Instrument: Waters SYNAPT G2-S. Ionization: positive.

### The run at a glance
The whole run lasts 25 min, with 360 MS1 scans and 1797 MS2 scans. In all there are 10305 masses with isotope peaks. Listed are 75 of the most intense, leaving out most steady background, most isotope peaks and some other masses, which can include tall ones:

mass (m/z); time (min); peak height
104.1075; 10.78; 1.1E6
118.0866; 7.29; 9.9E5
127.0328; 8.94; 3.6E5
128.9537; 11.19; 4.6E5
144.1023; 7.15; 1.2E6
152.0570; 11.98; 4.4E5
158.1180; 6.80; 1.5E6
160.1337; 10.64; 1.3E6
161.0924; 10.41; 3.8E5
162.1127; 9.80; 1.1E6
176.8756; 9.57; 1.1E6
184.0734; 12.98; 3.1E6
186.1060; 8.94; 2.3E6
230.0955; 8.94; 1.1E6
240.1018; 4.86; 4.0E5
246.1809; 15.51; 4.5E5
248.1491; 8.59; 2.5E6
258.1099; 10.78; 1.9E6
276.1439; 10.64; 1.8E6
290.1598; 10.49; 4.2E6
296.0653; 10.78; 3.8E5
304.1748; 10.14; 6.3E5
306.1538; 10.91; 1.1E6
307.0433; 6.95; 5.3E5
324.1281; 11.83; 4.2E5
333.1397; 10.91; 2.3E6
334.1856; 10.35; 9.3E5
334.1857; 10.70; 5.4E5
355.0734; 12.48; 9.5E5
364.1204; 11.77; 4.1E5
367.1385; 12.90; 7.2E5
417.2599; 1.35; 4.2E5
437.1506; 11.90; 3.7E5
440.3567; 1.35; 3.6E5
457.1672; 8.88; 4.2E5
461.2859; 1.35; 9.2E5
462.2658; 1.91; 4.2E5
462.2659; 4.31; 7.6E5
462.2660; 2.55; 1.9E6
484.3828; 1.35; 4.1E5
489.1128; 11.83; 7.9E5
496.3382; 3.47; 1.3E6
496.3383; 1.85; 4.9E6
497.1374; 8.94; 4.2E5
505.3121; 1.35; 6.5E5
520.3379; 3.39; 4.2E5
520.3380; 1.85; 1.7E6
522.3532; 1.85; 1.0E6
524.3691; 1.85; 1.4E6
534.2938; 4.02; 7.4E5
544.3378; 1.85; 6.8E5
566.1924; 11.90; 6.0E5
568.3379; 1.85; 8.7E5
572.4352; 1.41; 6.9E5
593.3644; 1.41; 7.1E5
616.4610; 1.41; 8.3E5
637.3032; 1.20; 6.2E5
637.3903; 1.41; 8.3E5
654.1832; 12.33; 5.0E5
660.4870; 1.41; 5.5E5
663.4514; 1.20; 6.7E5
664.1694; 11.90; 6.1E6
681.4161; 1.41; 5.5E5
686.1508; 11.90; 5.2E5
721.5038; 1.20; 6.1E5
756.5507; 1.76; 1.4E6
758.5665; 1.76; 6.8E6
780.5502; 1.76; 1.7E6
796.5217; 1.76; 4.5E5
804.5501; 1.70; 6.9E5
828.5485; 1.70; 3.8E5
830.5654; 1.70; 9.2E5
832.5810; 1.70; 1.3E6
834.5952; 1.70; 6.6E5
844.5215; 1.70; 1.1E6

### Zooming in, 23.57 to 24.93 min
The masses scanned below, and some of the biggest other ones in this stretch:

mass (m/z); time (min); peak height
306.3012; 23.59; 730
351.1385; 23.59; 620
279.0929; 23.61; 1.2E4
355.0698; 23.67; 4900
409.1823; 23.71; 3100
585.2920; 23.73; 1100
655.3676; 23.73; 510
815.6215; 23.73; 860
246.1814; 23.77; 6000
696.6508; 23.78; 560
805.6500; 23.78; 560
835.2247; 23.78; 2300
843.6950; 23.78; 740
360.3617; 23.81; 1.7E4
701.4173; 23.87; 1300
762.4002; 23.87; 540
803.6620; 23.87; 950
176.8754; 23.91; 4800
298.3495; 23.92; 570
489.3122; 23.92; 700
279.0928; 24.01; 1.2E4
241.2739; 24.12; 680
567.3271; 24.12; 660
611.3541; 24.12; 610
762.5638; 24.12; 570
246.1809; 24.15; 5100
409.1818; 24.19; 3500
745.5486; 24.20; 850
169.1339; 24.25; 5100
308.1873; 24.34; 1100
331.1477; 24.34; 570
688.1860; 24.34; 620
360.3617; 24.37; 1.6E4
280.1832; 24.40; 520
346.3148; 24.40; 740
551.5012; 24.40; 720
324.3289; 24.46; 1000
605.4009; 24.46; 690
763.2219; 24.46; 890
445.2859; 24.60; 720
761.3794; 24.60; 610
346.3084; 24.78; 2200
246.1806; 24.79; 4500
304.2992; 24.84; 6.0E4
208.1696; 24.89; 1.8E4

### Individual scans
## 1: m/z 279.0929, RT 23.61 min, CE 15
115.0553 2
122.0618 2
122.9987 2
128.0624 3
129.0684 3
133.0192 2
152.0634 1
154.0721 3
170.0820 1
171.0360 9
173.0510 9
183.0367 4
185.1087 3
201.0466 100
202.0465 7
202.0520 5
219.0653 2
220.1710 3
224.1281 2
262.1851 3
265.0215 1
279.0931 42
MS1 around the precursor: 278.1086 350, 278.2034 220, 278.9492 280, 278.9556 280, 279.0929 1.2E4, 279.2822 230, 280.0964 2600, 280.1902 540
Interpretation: Tentatively Triphenylphosphine oxide, O=P(c1ccccc1)(c1ccccc1)c1ccccc1 (C18H15OP, [M+H]+). Class: Benzene and substituted derivatives. A better scan would help confirm this.
Ranked candidates for C18H15OP [M+H]+:
- Triphenylphosphine oxide, O=P(c1ccccc1)(c1ccccc1)c1ccccc1 69%
- none of these 31%
Fragment ions:
- m/z 201.0466 C12H10OP+
- m/z 279.0931 precursor

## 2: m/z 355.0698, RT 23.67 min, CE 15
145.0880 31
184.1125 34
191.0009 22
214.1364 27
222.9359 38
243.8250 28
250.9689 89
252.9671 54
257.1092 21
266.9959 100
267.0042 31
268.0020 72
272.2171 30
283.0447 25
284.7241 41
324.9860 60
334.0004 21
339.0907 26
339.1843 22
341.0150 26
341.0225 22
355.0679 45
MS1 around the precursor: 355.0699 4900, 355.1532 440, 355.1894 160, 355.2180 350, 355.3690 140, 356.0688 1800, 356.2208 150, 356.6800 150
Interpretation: No formula scored well. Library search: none.

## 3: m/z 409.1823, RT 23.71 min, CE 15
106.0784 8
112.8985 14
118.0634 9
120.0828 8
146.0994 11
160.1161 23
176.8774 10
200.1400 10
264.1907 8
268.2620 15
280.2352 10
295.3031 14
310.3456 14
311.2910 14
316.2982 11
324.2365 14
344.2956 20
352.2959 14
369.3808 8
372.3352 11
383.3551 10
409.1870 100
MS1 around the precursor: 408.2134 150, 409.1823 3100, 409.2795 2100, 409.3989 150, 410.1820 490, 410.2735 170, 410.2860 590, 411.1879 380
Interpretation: No formula scored well. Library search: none. The spectrum may be mixed.

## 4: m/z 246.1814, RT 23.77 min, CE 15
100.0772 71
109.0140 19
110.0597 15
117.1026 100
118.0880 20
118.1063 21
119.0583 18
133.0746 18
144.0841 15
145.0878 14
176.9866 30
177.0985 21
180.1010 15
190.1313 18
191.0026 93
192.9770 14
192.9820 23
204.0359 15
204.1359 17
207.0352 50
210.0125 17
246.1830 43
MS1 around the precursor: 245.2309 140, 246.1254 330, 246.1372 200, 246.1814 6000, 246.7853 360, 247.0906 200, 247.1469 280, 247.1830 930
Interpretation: Neutral losses: C3H6 to 204.1359. Small ions: 117.1026 C5H13N2O+. No formula scored well. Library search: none.

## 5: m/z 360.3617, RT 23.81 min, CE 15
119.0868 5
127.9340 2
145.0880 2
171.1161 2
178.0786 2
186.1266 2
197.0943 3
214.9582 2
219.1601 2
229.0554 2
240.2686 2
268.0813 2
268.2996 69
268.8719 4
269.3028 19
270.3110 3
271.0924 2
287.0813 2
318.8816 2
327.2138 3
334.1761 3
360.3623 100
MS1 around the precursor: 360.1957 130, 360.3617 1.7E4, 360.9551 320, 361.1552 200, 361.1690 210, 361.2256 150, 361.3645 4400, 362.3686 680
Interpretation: Tentatively Cetalkonium, CCCCCCCCCCCCCCCC[N+](C)(C)Cc1ccccc1 or a related isomer (C25H46N, [M]+). Class: Benzene and substituted derivatives.
Fragment ions:
- m/z 268.2996 C18H38N+
- m/z 360.3623 precursor

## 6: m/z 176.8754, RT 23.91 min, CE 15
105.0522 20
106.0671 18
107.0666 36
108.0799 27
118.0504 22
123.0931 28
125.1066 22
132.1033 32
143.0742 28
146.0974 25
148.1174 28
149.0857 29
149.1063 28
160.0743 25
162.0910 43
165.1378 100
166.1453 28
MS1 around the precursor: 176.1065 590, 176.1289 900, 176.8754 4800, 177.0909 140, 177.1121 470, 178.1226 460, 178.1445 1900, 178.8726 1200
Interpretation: No formula scored well. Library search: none.

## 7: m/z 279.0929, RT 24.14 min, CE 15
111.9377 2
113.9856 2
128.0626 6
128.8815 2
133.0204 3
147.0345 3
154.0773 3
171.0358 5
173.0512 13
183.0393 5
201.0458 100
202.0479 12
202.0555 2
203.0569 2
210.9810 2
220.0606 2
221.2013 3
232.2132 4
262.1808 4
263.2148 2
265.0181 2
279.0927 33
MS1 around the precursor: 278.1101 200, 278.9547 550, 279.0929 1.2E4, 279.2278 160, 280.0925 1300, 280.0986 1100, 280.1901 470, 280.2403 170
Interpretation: Tentatively Triphenylphosphine oxide, O=P(c1ccccc1)(c1ccccc1)c1ccccc1 (C18H15OP, [M+H]+). Class: Benzene and substituted derivatives.
Ranked candidates for C18H15OP [M+H]+:
- Triphenylphosphine oxide, O=P(c1ccccc1)(c1ccccc1)c1ccccc1 69%
- none of these 31%
Fragment ions:
- m/z 201.0458 C12H10OP+
- m/z 279.0927 precursor

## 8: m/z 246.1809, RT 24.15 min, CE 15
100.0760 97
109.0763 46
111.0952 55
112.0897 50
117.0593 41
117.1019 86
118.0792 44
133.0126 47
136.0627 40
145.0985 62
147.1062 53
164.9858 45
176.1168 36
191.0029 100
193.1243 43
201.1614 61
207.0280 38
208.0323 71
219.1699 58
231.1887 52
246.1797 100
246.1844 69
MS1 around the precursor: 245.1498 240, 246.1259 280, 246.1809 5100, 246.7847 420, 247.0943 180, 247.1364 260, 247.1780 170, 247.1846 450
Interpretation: Neutral losses: CH3NO to 201.1614. Small ions: 117.1019 C5H13N2O+, 100.0760 C5H10NO+. No formula scored well. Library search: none.

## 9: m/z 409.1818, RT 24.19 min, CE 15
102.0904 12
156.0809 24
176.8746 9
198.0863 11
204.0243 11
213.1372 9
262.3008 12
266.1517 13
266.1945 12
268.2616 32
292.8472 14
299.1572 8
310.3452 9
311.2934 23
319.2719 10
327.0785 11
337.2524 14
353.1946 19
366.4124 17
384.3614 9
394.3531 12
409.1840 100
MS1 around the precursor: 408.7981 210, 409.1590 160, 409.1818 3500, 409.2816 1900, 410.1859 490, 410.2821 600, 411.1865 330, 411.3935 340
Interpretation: Small ions: 156.0809 C11H10N+. No formula scored well. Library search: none. The spectrum may be mixed.

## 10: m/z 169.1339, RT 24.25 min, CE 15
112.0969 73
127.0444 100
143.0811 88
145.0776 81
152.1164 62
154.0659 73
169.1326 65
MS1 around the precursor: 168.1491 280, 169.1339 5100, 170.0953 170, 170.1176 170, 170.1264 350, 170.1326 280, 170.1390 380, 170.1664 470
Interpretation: Best ion formula, uncertain: C9H17N2O+. A better scan would help confirm this. Much of the strong signal is not assigned to this ion.

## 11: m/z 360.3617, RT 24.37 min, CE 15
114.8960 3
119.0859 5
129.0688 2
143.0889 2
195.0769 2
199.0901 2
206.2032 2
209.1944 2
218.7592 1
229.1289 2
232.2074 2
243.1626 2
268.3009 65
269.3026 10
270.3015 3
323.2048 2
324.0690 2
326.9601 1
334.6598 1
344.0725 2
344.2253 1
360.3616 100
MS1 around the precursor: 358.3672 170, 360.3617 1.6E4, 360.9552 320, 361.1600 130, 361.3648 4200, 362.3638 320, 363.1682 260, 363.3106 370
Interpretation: Tentatively Cetalkonium, CCCCCCCCCCCCCCCC[N+](C)(C)Cc1ccccc1 or a related isomer (C25H46N, [M]+).
Fragment ions:
- m/z 119.0859 C9H11+
- m/z 268.3009 C18H38N+
- m/z 360.3616 precursor

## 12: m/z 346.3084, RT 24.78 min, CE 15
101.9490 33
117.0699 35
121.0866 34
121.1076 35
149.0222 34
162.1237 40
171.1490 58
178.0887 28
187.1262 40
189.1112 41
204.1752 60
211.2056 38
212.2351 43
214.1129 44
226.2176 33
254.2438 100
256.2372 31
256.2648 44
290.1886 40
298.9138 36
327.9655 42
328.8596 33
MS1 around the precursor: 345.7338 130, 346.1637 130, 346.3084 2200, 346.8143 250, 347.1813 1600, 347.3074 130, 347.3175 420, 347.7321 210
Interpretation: Best ion formula, uncertain: C23H40NO+. A better scan would help confirm this. Much of the strong signal is not assigned to this ion.

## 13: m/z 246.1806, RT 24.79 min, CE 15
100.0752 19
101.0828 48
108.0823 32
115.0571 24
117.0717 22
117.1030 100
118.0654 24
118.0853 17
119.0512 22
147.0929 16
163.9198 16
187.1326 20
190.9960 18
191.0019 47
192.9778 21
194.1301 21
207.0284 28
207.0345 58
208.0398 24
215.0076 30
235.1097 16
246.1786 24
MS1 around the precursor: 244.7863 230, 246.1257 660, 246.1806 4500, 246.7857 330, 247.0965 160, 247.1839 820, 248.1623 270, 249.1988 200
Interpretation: Small ions: 117.1030 C5H13N2O+. No formula scored well. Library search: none.

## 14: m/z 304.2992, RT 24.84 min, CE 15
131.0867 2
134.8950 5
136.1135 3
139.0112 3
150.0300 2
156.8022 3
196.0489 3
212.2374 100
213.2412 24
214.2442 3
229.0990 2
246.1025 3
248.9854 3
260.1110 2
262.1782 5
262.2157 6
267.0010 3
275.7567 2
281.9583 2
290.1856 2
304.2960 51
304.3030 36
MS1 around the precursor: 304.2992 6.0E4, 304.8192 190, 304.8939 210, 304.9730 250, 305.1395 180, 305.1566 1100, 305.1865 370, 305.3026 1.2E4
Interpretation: Tentatively Benzododecinium, CCCCCCCCCCCC[N+](C)(C)Cc1ccccc1 or a related isomer (C21H38N, [M]+).
Fragment ions:
- m/z 212.2374 C14H30N+
- m/z 304.3030 precursor

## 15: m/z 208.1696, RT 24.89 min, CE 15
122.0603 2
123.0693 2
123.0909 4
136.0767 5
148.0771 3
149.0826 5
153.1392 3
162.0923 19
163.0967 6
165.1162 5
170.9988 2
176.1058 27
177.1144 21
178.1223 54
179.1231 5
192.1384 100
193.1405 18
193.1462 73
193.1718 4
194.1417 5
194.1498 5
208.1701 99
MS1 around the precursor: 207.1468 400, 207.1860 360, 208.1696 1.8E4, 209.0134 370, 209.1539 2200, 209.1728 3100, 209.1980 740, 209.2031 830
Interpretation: Best ion formula, uncertain: C13H22NO+.
Ranked candidates for C13H21NO [M+H]+:
- CC(C)(C)c1ccc(O)c(C(C)(C)C)n1 (in silico) 13%
- none of these 87%
Fragment ions:
- m/z 136.0767 C8H10NO+
- m/z 178.1223 C11H16NO+
- m/z 192.1384 C12H18NO+
- m/z 193.1462 C12H19NO+•
- m/z 208.1701 precursor

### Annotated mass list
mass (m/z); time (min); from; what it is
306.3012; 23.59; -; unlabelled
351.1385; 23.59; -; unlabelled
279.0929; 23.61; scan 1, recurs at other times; tentatively Triphenylphosphine oxide, C18H15OP [M+H]+, usually a lab contaminant (perhaps background, or a peak's tail)
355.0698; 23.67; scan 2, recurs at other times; unlabelled (perhaps background, or a peak's tail)
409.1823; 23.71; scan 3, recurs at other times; unlabelled (perhaps background, or a peak's tail)
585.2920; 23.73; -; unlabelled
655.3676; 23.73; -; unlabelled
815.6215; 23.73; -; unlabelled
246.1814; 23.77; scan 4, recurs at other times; unlabelled (perhaps background, or a peak's tail)
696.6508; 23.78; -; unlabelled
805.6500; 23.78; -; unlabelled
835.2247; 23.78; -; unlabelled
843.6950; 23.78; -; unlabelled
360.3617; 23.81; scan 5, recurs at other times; tentatively Cetalkonium or an isomer, C25H46N [M]+, usually a lab contaminant (perhaps background, or a peak's tail)
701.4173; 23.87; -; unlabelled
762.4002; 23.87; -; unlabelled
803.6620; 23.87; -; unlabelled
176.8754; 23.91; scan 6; unlabelled
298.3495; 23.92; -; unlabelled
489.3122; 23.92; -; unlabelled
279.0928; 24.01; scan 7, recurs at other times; tentatively Triphenylphosphine oxide, C18H15OP [M+H]+, usually a lab contaminant (perhaps background, or a peak's tail)
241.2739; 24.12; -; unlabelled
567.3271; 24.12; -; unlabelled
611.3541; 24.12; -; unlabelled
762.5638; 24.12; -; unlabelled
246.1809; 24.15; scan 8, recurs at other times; unlabelled (perhaps background, or a peak's tail)
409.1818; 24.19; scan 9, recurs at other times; unlabelled (perhaps background, or a peak's tail)
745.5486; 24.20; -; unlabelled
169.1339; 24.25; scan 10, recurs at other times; tentatively C9H17N2O+ (the spectrum may be mixed) (perhaps background, or a peak's tail)
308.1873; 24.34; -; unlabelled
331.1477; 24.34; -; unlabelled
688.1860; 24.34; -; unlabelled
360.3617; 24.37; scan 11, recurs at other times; tentatively Cetalkonium or an isomer, C25H46N [M]+, usually a lab contaminant (perhaps background, or a peak's tail)
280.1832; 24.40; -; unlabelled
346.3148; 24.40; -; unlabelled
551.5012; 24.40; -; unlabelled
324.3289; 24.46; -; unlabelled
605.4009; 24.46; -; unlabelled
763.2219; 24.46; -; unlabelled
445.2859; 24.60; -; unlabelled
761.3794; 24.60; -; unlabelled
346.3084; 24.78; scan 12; tentatively C23H40NO+ (the spectrum may be mixed)
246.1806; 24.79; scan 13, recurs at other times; unlabelled (perhaps background, or a peak's tail)
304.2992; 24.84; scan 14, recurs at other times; tentatively Benzododecinium or an isomer, C21H38N [M]+, usually a lab contaminant (perhaps background, or a peak's tail)
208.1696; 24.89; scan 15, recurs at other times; tentatively C13H22NO+ (perhaps background, or a peak's tail)